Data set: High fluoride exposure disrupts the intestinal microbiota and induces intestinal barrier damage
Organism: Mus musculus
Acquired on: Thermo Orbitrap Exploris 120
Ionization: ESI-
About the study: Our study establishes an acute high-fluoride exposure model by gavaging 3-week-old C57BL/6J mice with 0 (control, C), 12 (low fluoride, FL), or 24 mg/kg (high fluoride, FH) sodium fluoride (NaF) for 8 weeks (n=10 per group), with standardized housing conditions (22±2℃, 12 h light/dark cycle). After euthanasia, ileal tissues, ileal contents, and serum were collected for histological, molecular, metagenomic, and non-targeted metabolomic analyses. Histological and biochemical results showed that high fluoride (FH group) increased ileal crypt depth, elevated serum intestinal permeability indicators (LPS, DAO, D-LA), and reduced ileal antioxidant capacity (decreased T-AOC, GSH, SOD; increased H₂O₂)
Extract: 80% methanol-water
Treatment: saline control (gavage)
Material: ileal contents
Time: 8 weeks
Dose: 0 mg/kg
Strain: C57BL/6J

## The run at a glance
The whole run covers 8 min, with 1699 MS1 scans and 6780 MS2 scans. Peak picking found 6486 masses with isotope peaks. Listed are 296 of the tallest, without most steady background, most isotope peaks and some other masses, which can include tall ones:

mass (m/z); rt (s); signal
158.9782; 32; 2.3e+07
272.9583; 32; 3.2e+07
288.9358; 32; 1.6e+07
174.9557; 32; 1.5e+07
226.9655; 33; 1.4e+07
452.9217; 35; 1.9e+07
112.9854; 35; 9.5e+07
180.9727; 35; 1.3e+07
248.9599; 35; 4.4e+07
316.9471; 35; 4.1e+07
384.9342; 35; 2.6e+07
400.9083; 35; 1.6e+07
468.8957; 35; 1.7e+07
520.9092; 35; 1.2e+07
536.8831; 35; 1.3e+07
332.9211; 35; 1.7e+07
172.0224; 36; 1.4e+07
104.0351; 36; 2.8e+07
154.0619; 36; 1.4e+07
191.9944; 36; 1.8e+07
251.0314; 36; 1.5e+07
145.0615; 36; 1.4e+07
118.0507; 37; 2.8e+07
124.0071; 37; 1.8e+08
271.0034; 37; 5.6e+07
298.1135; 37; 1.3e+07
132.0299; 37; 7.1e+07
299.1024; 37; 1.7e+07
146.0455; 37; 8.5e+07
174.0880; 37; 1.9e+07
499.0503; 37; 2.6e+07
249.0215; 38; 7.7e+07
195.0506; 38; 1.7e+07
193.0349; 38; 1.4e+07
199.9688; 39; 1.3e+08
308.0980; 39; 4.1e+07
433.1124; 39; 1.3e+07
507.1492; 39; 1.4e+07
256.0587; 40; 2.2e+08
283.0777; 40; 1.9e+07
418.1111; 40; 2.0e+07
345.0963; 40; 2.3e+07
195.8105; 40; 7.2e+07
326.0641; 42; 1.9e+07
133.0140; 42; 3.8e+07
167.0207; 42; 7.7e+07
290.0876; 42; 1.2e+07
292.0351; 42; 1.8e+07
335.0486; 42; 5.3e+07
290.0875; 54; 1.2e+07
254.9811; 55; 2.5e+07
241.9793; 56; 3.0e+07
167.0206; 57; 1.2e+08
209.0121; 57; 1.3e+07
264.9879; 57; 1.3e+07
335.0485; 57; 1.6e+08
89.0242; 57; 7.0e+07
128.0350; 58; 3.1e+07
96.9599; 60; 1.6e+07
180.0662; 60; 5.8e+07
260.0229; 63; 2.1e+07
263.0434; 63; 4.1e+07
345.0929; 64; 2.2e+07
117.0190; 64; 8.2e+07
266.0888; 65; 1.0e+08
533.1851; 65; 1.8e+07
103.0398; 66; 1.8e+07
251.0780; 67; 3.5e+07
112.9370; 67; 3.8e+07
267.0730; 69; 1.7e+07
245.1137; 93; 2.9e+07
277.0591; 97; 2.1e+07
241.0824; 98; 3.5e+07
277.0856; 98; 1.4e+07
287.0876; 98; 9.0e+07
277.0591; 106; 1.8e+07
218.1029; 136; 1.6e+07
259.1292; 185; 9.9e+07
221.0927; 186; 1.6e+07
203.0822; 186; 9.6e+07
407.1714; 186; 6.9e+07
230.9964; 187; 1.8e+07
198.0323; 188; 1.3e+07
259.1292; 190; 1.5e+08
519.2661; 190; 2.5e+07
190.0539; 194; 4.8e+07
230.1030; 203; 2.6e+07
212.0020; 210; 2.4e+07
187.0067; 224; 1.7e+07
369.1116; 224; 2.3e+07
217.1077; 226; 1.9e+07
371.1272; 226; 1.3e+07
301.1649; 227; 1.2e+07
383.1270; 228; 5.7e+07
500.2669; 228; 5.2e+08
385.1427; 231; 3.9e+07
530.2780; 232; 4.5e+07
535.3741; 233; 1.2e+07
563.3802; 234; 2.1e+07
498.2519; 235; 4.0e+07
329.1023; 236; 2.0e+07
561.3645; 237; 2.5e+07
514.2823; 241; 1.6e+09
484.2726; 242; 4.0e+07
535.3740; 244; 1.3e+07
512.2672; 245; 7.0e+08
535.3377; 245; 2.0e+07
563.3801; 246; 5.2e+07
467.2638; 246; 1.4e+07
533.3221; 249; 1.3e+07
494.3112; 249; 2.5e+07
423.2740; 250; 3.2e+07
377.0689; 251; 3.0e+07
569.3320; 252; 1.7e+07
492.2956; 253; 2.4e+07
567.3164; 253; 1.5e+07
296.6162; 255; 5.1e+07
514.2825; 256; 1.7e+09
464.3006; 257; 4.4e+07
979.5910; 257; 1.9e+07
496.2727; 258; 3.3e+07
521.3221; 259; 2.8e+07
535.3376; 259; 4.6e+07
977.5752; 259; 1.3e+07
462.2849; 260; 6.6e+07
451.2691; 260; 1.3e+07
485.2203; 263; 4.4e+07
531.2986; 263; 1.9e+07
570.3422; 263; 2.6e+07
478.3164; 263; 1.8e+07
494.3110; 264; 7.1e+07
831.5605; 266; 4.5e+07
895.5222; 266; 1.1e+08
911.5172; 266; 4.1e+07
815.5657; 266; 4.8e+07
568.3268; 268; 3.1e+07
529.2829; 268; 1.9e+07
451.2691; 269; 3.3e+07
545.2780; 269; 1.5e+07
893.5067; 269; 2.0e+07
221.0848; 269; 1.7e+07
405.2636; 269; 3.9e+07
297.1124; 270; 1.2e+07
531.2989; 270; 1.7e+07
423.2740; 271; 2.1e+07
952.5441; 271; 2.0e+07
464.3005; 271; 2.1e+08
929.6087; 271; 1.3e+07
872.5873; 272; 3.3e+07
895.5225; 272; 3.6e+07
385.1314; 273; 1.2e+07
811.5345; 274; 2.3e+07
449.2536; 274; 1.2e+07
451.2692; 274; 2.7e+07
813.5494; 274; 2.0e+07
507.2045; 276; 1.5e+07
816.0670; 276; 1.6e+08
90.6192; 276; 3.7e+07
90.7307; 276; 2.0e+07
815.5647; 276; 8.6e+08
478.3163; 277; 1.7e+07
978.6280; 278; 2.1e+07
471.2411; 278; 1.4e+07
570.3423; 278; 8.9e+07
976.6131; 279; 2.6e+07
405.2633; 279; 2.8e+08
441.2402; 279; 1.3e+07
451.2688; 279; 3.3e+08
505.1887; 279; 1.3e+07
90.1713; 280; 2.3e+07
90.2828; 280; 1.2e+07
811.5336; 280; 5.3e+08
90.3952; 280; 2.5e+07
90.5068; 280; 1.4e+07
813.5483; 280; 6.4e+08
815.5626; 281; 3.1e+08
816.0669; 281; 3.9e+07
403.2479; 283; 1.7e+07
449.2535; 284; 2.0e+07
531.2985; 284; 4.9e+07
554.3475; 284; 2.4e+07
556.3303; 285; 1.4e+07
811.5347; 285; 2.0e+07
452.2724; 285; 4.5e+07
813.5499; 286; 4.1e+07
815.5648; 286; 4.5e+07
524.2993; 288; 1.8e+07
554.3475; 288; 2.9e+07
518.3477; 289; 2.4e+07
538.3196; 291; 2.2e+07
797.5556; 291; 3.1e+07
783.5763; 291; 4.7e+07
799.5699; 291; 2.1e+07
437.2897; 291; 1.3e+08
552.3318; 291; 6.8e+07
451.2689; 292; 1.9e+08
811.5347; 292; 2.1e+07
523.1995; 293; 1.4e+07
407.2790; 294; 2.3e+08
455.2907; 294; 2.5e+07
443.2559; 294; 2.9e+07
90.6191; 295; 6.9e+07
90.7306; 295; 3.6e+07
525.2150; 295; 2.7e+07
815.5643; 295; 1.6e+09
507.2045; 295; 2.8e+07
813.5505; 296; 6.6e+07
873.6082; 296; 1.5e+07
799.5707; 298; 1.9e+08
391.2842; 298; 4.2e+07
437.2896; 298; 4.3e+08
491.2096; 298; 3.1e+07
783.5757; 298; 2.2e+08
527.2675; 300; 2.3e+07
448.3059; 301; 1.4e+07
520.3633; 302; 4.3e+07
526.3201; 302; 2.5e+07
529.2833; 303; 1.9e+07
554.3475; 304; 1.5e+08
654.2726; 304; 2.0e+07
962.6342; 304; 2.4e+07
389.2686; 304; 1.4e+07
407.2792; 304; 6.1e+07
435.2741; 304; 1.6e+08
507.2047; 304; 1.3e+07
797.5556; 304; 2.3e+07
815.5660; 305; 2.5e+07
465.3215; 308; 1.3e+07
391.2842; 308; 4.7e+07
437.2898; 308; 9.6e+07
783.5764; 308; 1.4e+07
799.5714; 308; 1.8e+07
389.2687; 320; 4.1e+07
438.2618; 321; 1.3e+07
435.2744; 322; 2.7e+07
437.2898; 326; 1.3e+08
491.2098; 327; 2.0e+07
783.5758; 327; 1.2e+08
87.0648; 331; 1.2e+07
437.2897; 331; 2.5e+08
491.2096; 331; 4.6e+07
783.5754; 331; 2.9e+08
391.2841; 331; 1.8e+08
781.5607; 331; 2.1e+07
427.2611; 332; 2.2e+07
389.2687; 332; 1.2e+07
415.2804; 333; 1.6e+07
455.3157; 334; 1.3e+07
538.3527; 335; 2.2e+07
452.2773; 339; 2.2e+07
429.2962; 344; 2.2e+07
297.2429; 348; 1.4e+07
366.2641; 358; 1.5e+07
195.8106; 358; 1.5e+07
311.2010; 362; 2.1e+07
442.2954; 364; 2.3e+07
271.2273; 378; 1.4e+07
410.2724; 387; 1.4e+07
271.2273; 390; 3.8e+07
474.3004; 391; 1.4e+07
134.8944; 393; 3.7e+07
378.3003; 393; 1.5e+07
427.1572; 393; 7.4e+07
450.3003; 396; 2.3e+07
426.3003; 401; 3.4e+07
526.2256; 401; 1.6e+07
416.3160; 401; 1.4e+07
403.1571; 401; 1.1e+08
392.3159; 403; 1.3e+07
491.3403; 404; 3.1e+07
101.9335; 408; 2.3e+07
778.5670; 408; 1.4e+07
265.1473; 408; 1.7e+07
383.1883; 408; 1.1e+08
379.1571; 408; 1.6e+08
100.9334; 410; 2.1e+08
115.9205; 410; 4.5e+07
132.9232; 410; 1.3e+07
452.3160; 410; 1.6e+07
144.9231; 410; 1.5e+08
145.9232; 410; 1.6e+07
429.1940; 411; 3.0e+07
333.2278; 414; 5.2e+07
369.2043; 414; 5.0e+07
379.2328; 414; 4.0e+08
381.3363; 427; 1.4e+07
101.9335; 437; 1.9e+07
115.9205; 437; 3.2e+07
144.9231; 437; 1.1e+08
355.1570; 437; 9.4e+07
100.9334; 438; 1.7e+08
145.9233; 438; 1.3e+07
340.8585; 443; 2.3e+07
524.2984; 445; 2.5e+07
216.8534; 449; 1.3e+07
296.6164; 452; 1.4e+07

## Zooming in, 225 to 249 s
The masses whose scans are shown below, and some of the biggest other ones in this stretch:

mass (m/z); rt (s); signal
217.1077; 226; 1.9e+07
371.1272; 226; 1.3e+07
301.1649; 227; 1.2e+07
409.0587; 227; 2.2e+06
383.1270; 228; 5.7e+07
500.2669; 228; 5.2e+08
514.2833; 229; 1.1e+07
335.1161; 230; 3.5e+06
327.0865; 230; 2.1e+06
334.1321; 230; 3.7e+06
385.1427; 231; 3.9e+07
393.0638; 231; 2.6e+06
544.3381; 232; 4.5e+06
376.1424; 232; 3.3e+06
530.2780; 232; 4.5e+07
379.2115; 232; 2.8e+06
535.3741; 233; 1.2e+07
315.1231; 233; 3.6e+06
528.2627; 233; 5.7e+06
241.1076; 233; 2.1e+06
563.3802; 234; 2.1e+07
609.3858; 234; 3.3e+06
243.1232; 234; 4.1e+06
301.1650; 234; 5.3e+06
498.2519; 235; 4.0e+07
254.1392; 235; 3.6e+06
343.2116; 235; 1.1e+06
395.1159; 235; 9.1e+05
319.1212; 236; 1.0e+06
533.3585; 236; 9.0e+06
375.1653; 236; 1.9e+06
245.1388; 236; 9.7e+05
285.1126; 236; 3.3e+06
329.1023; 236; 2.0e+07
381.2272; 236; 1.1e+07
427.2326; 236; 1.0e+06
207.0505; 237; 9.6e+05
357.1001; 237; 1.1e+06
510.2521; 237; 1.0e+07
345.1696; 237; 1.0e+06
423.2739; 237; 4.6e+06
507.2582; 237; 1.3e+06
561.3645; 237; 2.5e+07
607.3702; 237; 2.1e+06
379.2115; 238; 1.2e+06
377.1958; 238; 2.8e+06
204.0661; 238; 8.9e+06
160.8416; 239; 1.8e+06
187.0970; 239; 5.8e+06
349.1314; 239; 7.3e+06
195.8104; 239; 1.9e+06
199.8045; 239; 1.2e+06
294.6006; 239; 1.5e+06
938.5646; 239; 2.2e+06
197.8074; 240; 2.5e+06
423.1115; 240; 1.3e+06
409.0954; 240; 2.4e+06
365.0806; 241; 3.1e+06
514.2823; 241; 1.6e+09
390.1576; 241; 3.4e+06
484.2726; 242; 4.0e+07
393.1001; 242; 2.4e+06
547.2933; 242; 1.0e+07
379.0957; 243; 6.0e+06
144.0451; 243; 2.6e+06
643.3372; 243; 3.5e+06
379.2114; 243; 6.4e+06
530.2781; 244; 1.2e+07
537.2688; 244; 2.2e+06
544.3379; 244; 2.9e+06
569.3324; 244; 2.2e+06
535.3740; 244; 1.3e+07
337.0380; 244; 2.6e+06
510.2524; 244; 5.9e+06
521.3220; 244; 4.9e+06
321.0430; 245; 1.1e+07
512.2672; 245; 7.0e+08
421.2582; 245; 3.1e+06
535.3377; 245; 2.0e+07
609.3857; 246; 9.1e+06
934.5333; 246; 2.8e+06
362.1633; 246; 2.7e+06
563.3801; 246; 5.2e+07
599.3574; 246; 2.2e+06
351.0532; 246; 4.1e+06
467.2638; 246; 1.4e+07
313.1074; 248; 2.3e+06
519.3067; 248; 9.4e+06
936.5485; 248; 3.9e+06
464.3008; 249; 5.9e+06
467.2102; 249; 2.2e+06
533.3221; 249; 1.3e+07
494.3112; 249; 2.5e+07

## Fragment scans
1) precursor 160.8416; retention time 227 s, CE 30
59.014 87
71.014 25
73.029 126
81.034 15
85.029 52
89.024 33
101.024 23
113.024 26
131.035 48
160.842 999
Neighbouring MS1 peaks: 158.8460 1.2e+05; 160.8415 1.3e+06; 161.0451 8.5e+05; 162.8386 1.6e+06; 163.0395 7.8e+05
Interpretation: No annotation.

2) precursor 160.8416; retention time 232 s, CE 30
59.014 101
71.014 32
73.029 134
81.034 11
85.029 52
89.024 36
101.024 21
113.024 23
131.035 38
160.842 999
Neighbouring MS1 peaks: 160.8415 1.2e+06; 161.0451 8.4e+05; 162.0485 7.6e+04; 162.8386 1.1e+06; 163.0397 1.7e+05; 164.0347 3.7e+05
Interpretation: No confident match or formula.

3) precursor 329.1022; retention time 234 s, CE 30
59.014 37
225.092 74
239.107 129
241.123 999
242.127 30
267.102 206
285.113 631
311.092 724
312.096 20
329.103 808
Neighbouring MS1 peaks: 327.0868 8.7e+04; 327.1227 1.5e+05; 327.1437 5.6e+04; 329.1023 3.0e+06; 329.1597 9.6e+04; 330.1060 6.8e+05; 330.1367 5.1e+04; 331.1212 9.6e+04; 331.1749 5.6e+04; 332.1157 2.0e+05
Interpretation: Composition C18H17O6-; not identified further. (p = 1.00).
Annotated peaks: m/z 329.103 C18H17O6- (precursor); m/z 311.092 C18H15O5- (loss of H2O); m/z 285.113 C17H17O4- (loss of CO2); m/z 267.102 C17H15O3- (loss of CH2O3); m/z 241.123 C16H17O2- (loss of C2O4); m/z 239.107 C16H15O2- (loss of C2H2O4); m/z 225.092 C15H13O2-

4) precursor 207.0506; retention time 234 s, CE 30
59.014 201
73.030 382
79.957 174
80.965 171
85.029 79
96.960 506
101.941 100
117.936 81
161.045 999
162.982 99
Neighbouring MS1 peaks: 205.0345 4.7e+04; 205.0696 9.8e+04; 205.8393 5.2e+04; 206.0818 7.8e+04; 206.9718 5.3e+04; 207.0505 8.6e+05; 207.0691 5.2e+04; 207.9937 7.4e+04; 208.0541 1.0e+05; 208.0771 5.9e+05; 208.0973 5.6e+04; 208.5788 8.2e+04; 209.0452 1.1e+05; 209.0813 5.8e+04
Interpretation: Composition C7H11O7-; not identified further. (p = 0.99).
Annotated peaks: m/z 161.045 C6H9O5- (loss of CH2O2); m/z 85.029 C4H5O2-; m/z 73.030 C3H5O2-; m/z 59.014 C2H3O2-

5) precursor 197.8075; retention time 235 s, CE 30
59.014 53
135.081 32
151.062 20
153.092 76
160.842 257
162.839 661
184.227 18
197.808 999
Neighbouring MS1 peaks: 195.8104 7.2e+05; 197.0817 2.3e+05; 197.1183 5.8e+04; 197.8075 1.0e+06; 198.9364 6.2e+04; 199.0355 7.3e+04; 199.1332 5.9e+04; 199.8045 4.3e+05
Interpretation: Reads as inorganic or metal-containing ion. (p = 0.80)

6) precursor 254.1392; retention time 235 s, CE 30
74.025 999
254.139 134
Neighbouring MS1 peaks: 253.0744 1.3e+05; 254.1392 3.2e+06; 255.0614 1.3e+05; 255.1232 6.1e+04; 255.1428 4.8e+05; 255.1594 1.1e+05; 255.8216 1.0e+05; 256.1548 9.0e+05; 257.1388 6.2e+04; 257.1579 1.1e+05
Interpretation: Best ion formula, uncertain: C13H20NO4-. This scan alone may not settle the call. (p = 0.79).
Annotated peaks: m/z 254.139 C13H20NO4- (precursor); m/z 74.025 C2H4NO2-

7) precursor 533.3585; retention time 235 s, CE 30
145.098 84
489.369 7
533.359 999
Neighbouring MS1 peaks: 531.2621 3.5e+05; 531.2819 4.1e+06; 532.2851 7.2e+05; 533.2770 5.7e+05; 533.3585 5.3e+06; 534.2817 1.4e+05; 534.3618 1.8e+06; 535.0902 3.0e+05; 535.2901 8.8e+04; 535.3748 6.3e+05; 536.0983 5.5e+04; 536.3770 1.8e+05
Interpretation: Likely formula C30H50N2O6 ([M-H]-, ion C30H49N2O6-). (p = 0.98). Likely class: Steroids and steroid derivatives.
Annotated peaks: m/z 533.359 C30H49N2O6- (precursor); m/z 489.369 C29H49N2O4- (loss of CO2); m/z 145.098 C6H13N2O2-
Chance of each structure for C30H50N2O6 [M-H]-: CC(CCC(=O)NC(CCCCN)C(=O)O)C1CCC2C3C(O)CC4CC(O)CCC4(C)C3CC(=O)C12C (in silico) 0.09; CC(CCC(=O)NC(CCCCN)C(=O)O)C1CCC2C3C(=O)C(O)C4CC(O)CCC4(C)C3CCC12C (in silico) 0.06; none of these 0.85

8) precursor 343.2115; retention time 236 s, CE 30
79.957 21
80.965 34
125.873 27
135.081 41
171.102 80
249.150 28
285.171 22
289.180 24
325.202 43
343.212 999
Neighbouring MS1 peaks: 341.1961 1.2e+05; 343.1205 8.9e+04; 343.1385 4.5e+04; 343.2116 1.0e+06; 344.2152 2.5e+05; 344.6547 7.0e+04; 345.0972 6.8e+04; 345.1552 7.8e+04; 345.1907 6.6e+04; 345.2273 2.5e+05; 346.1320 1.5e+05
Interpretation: Composition C18H31O6-; not identified further. (p = 1.00).
Annotated peaks: m/z 343.212 C18H31O6- (precursor); m/z 325.202 C18H29O5- (loss of H2O); m/z 289.180 C18H25O3- (loss of 3 H2O); m/z 285.171 C15H25O5- (loss of C3H6O); m/z 249.150 C15H21O3-; m/z 171.102 C9H15O3-; m/z 135.081 C9H11O-

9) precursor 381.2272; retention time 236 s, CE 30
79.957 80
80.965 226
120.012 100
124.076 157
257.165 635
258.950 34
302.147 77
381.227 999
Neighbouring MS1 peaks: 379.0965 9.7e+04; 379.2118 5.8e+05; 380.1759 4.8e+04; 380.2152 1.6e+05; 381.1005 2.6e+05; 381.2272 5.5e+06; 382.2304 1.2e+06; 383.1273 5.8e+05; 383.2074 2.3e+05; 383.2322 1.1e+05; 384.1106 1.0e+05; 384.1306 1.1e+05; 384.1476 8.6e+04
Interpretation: Best ion formula, uncertain: C21H33O6-. Some main peaks are unassigned, so the spectrum may be mixed.

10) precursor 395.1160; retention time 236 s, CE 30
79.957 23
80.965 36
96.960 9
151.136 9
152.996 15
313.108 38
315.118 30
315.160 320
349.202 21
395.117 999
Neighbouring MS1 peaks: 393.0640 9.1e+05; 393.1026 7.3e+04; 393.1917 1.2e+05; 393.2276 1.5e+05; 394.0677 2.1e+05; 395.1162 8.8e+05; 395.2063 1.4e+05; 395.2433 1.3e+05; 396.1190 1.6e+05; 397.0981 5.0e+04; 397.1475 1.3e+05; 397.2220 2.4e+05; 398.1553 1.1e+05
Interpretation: Likely formula C19H24O7S ([M-H]-, ion C19H23O7S-). (p = 0.81).
Annotated peaks: m/z 395.117 C19H23O7S- (precursor); m/z 315.160 C19H23O4- (loss of SO3); m/z 313.108 C18H17O5-; m/z 80.965 HO3S-

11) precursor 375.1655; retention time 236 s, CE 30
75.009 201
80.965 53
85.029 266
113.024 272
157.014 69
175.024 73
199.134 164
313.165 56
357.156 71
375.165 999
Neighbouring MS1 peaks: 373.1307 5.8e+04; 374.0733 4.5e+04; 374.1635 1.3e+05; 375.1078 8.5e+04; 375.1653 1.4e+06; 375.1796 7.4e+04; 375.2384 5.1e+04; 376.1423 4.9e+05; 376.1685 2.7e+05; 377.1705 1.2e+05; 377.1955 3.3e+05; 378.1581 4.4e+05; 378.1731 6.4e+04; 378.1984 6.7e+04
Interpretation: Composition C17H27O9-; not identified further. (p = 1.00).
Annotated peaks: m/z 375.165 C17H27O9- (precursor); m/z 357.156 C17H25O8- (loss of H2O); m/z 313.165 C16H25O6- (loss of CH2O3); m/z 199.134 C11H19O3-; m/z 175.024 C6H7O6-; m/z 157.014 C6H5O5-; m/z 113.024 C5H5O3-; m/z 85.029 C4H5O2-; m/z 75.009 C2H3O3-

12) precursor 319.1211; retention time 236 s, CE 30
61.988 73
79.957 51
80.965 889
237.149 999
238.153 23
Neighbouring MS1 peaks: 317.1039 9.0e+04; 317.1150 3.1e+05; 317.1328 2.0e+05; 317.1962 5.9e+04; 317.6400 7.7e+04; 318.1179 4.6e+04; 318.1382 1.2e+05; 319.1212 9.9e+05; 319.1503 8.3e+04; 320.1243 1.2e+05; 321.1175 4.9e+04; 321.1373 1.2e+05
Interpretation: Ranked ion formulas (unconfirmed): C14H23O6S- 0.87. Top candidate: [M-H]- of C14H24O6S. Assuming C14H23O6S-: assigned ions: 237.149 C14H21O3-, 80.965 HO3S-.

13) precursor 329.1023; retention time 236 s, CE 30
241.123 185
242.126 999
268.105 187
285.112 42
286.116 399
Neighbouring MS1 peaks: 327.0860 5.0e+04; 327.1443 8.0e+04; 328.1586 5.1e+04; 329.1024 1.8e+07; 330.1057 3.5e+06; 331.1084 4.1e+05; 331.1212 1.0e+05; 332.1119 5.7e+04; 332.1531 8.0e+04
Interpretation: Composition C18H17O6-; not identified further. This scan alone may not settle the call. Some main peaks are unassigned, so the spectrum may be mixed.

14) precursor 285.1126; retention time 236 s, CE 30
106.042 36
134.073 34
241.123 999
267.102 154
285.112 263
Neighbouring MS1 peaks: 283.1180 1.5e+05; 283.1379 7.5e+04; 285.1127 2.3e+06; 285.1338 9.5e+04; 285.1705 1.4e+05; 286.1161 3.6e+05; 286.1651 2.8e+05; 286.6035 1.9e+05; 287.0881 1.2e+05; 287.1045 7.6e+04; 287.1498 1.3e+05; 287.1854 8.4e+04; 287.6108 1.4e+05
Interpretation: Appears at about the same time as scan 3, which has this ion among its fragments, so it may be a piece broken off in the ion source. Going by this scan only: Composition C17H17O4-; not identified further. (p = 1.00).
Annotated peaks: m/z 285.112 C17H17O4- (precursor); m/z 267.102 C17H15O3- (loss of H2O); m/z 241.123 C16H17O2- (loss of CO2)

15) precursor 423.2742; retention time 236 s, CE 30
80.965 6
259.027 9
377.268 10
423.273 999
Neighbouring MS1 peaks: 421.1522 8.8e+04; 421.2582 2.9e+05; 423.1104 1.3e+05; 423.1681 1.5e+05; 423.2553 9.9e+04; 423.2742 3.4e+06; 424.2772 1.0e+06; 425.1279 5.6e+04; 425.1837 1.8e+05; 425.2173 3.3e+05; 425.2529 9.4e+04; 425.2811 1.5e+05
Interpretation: Composition C24H39O6-; not identified further. This scan alone may not settle the call.

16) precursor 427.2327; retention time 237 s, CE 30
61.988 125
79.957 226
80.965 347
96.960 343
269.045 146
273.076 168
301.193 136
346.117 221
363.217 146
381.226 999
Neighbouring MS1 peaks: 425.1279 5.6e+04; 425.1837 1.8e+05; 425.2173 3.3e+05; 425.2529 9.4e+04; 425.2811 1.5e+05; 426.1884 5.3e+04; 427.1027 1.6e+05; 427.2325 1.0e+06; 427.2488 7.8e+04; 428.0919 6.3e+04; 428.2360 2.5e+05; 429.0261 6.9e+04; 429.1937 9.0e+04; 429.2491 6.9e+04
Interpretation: Best ion formula, uncertain: C22H35O8-.

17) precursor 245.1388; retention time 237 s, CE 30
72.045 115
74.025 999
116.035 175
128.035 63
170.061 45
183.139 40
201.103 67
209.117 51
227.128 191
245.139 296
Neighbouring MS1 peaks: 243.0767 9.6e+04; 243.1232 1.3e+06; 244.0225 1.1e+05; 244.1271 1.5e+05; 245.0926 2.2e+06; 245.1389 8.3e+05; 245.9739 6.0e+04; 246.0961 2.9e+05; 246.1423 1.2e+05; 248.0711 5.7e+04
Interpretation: Likely formula C12H22O5 ([M-H]-, ion C12H21O5-). Some main peaks are unassigned, so the spectrum may be mixed. The spectrum may be mixed.

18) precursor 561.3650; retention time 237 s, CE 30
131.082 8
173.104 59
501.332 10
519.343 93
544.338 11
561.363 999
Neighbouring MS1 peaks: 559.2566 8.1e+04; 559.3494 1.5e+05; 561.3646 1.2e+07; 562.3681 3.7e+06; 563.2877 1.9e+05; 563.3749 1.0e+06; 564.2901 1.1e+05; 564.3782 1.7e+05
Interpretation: Likely formula C30H50N4O6 ([M-H]-, ion C30H49N4O6-). (p = 0.97). Likely class: Steroids and steroid derivatives.
Annotated peaks: m/z 561.363 C30H49N4O6- (precursor); m/z 544.338 C30H46N3O6- (loss of NH3); m/z 519.343 C29H47N2O6- (loss of CH2N2); m/z 501.332 C29H45N2O5- (loss of CH4N2O); m/z 173.104 C6H13N4O2-; m/z 131.082 C5H11N2O2-
Chance of each structure for C30H50N4O6 [M-H]-: CC(CCC(=O)NC(CCCNC(=N)N)C(=O)O)C1CCC2C3C(O)CC4CC(=O)CCC4(C)C3CC(O)C12C (in silico) 0.10; CC(CCC(=O)NC(CCCNC(=N)N)C(=O)O)C1CCC2C3C(=O)C(O)C4CC(O)CCC4(C)C3CCC12C (in silico) 0.04; none of these 0.86

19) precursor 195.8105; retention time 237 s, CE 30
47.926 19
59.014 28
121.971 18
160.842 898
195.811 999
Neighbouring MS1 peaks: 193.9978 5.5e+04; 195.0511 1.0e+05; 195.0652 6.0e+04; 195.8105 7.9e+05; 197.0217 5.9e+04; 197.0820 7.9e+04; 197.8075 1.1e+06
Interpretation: Reads as inorganic or metal-containing ion. (p = 0.65)

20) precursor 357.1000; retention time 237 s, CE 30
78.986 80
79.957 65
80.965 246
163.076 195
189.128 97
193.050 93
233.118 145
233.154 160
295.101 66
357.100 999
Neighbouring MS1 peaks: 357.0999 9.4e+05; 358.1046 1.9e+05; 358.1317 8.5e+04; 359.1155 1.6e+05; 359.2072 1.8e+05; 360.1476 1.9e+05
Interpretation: Ranked ion formulas (unconfirmed): C16H21O7S- 0.41.

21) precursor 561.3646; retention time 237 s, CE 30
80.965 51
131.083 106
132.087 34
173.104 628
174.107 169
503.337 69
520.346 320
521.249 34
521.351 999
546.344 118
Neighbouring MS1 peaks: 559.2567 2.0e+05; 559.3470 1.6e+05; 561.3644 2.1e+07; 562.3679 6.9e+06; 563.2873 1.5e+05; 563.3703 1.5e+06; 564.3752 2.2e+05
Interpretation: Likely formula C30H50N4O6 ([M-H]-, ion C30H49N4O6-).

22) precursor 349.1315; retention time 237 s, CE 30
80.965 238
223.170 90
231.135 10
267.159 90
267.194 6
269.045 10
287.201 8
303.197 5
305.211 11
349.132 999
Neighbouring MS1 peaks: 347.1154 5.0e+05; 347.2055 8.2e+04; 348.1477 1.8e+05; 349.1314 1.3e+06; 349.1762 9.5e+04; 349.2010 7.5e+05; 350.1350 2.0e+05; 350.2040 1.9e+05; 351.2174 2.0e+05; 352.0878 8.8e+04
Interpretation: Ranked ion formulas (unconfirmed): C15H25O7S- 0.24.

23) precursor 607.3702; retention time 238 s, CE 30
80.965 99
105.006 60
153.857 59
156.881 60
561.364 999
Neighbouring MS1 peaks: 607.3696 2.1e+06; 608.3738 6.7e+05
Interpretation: Comes out with scan 18, and the two masses fit one molecule, C30H50N4O6, as [M-H]- there and [M+HCOO]- here. So this ion is probably C31H51N4O8-.
Annotated peaks: m/z 561.364 C30H49N4O6- (loss of CH2O2)

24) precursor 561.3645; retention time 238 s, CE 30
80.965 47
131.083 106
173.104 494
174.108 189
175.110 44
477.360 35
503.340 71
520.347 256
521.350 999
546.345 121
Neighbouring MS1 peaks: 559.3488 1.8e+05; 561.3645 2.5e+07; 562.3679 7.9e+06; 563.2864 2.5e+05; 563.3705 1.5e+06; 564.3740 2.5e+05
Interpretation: Likely formula C30H50N4O6 ([M-H]-, ion C30H49N4O6-).

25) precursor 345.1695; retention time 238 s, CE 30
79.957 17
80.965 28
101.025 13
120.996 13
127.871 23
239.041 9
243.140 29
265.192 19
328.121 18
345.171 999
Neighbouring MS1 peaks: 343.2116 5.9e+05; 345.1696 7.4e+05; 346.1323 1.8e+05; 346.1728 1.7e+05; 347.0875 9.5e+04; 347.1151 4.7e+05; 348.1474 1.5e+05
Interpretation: Unassigned.

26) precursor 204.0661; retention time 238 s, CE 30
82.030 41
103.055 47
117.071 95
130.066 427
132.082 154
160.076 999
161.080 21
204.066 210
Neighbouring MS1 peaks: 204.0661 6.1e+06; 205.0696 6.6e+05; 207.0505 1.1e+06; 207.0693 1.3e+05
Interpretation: Likely formula C11H11NO3 ([M-H]-, ion C11H10NO3-). (p = 0.99).
Annotated peaks: m/z 204.066 C11H10NO3- (precursor); m/z 160.076 C10H10NO- (loss of CO2); m/z 132.082 C9H10N- (loss of C2O3); m/z 130.066 C9H8N- (loss of C2H2O3); m/z 117.071 C9H9- (loss of C2HNO3); m/z 103.055 C8H7-; m/z 82.030 C4H4NO-
Chance of each structure for C11H11NO3 [M-H]-: N-Cinnamoylglycine, O=C(O)CNC(=O)C=Cc1ccccc1 0.48; none of these 0.52

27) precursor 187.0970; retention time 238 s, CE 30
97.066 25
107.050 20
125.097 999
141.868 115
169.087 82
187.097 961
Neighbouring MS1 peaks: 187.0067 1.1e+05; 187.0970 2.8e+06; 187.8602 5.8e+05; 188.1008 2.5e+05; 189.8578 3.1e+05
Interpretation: Likely formula C9H16O4 ([M-H]-, ion C9H15O4-). (p = 0.89).
Annotated peaks: m/z 187.097 C9H15O4- (precursor); m/z 169.087 C9H13O3- (loss of H2O); m/z 125.097 C8H13O- (loss of CH2O3)
Chance of each structure for C9H16O4 [M-H]-: Azelaic acid, O=C(O)CCCCCCCC(=O)O 0.30; none of these 0.70

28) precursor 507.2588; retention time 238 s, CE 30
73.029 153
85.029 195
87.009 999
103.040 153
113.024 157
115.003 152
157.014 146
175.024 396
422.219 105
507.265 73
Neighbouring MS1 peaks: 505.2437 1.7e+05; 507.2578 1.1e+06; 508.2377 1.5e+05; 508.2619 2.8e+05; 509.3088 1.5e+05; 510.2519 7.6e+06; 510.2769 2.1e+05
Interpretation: Likely formula C27H40O9 ([M-H]-, ion C27H39O9-). This scan alone may not settle the call. (p = 0.78).
Annotated peaks: m/z 175.024 C6H7O6-; m/z 157.014 C6H5O5-; m/z 115.003 C4H3O4-; m/z 113.024 C5H5O3-; m/z 103.040 C4H7O3-; m/z 87.009 C3H3O3-; m/z 85.029 C4H5O2-; m/z 73.029 C3H5O2-

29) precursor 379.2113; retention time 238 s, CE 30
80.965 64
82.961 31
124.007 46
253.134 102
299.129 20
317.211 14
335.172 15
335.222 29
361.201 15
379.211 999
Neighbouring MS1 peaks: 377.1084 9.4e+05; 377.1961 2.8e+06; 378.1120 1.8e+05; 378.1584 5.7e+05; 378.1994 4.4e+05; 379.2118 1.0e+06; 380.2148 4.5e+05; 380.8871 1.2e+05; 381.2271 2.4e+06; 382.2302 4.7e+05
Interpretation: Precursor loses H2O to 361.201, CO2 to 335.222.

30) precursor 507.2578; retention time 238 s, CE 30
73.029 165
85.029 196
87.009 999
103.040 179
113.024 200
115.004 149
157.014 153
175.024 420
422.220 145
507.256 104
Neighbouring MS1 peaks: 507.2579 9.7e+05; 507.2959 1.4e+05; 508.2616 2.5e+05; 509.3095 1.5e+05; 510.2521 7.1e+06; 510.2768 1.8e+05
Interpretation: Best ion formula, uncertain: C27H39O9-. This scan alone may not settle the call. (p = 0.83).
Annotated peaks: m/z 507.256 C27H39O9- (precursor); m/z 175.024 C6H7O6-; m/z 157.014 C6H5O5-; m/z 115.004 C4H3O4-; m/z 113.024 C5H5O3-; m/z 103.040 C4H7O3-; m/z 87.009 C3H3O3-; m/z 85.029 C4H5O2-; m/z 73.029 C3H5O2-

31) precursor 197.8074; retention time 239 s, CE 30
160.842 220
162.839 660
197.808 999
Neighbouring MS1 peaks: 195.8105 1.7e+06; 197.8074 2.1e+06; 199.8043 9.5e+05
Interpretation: Reads as inorganic or metal-containing ion. This scan alone may not settle the call. (p = 0.78)

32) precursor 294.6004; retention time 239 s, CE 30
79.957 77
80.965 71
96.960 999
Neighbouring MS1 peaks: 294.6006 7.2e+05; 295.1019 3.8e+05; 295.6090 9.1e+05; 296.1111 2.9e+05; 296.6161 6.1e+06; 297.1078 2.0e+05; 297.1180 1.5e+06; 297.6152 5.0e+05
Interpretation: Reads as inorganic or metal-containing ion. This scan alone may not settle the call. (p = 0.78)

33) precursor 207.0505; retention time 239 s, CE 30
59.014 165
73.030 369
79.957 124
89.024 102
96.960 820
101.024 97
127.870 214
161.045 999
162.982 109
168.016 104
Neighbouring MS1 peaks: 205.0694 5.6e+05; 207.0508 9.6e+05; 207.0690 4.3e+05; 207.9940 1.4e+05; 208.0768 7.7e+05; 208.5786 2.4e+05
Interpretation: Composition C7H11O7-; not identified further. This scan alone may not settle the call. (p = 0.97).
Annotated peaks: m/z 161.045 C6H9O5- (loss of CH2O2); m/z 101.024 C4H5O3-; m/z 89.024 C3H5O3-; m/z 73.030 C3H5O2-; m/z 59.014 C2H3O2-

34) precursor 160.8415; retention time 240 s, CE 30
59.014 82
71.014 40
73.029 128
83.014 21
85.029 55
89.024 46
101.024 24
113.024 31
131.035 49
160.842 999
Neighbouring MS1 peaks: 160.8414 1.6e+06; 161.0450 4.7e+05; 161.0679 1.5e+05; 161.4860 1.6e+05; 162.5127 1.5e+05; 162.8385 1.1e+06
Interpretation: Unknown.

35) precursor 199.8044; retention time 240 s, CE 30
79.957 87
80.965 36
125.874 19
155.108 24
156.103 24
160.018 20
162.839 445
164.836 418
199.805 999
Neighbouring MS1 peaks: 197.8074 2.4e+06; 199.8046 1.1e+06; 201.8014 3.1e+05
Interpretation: Reads as inorganic or metal-containing ion. (p = 0.80)

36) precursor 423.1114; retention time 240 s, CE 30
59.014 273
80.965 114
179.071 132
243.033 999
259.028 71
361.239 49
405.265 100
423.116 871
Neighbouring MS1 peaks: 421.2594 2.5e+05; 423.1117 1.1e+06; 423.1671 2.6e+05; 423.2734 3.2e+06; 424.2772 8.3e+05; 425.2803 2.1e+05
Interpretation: Ranked ion formulas (unconfirmed): C20H23O8S- 0.79. Assuming C20H23O8S-: assigned product ions: 259.028 C10H11O6S-, 243.033 C10H11O5S-, 179.071 C10H11O3-, 80.965 HO3S-, 59.014 C2H3O2-. The spectrum may be mixed.

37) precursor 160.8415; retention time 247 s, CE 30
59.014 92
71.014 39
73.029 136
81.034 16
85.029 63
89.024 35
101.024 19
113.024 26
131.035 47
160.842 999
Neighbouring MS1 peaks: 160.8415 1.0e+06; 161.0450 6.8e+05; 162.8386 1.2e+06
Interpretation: No annotation.

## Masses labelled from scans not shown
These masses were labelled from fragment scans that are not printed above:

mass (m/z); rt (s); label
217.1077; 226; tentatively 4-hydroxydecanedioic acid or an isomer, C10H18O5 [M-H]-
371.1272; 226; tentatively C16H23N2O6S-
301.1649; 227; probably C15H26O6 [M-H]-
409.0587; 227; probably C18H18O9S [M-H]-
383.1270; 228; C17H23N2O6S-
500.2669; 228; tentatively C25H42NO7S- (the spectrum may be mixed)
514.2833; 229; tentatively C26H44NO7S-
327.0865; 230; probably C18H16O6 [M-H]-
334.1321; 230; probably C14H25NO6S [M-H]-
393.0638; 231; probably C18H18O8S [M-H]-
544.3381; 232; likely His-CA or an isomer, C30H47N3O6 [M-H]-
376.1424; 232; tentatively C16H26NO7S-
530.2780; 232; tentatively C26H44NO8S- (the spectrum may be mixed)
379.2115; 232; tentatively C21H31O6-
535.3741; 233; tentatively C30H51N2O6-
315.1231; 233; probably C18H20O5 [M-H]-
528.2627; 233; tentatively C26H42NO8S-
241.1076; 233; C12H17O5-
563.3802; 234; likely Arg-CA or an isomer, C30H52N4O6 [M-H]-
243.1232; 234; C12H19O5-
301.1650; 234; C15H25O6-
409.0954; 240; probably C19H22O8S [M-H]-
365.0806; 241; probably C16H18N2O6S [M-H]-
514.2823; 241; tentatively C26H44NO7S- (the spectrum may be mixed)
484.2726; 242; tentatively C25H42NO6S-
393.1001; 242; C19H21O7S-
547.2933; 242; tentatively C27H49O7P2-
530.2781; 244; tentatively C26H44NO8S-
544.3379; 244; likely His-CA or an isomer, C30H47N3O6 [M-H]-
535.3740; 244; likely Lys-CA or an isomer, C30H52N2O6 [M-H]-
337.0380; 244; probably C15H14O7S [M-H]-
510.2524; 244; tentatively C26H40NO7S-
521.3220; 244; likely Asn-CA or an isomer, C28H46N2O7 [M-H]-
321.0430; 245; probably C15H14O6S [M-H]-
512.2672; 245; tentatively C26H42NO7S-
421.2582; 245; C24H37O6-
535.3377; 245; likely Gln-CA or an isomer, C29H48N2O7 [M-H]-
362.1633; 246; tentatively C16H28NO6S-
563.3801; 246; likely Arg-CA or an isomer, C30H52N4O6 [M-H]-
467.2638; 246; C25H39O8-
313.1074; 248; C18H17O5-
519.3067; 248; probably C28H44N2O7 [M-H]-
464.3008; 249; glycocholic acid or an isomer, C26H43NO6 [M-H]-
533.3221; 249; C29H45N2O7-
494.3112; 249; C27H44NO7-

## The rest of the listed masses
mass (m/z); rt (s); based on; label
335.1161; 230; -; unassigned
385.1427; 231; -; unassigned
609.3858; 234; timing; probably [M+HCOO]- of the molecule that gives 563.3802 (likely Arg-CA or an isomer)
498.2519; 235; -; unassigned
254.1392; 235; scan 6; tentatively C13H20NO4-
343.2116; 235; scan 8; C18H31O6-
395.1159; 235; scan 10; probably C19H24O7S [M-H]-
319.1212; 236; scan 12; unassigned
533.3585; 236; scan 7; probably C30H50N2O6 [M-H]-
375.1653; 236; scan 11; C17H27O9-
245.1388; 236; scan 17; probably C12H22O5 [M-H]- (the spectrum may be mixed)
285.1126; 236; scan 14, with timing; C17H17O4-, probably an in-source fragment of the molecule that gives 329.1023 (C18H17O6-)
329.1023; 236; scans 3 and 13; C18H17O6-
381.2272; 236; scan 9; tentatively C21H33O6- (the spectrum may be mixed)
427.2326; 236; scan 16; tentatively C22H35O8-
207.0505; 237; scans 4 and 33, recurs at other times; C7H11O7- (perhaps background, or a peak's tail)
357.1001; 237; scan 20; unassigned
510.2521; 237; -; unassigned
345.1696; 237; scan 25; unassigned
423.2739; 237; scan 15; probably C24H39O6-
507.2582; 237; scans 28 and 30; probably C27H40O9 [M-H]-
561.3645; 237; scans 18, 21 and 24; probably C30H50N4O6 [M-H]-
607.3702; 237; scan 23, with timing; probably [M+HCOO]- of the molecule that gives 561.3645 (C30H50N4O6)
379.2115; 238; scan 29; unassigned
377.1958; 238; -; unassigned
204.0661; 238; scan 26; probably C11H11NO3 [M-H]-
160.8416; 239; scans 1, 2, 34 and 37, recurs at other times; unassigned (perhaps background, or a peak's tail)
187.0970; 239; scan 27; probably C9H16O4 [M-H]-
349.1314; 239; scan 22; unassigned
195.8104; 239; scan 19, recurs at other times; probably an inorganic or metal-containing ion (perhaps background, or a peak's tail)
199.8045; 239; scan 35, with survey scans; probably an isotope peak of 197.8074
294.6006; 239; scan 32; probably an inorganic or metal-containing ion
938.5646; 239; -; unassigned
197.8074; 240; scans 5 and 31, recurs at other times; probably an inorganic or metal-containing ion (perhaps background, or a peak's tail)
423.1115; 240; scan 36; unassigned
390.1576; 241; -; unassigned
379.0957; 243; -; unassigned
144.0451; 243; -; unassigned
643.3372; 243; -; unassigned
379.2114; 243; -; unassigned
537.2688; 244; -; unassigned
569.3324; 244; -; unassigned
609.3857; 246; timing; probably [M+HCOO]- of the molecule that gives 563.3801 (likely Arg-CA or an isomer)
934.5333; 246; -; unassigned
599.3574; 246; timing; probably [M+Cl]- of the molecule that gives 563.3801 (likely Arg-CA or an isomer)
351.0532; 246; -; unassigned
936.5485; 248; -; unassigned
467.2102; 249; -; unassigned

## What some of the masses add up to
- At 234 s, 2 masses probably come from one molecule, likely Arg-CA or an isomer (C30H52N4O6): 563.3802 [M-H]- and 609.3858 [M+HCOO]-.
- At 237 s, 2 masses probably come from one molecule, C30H50N4O6: 561.3645 [M-H]- and 607.3702 [M+HCOO]-.
- At 246 s, 3 masses probably come from one molecule, likely Arg-CA or an isomer (C30H52N4O6): 563.3801 [M-H]-, 609.3857 [M+HCOO]- and 599.3574 [M+Cl]-.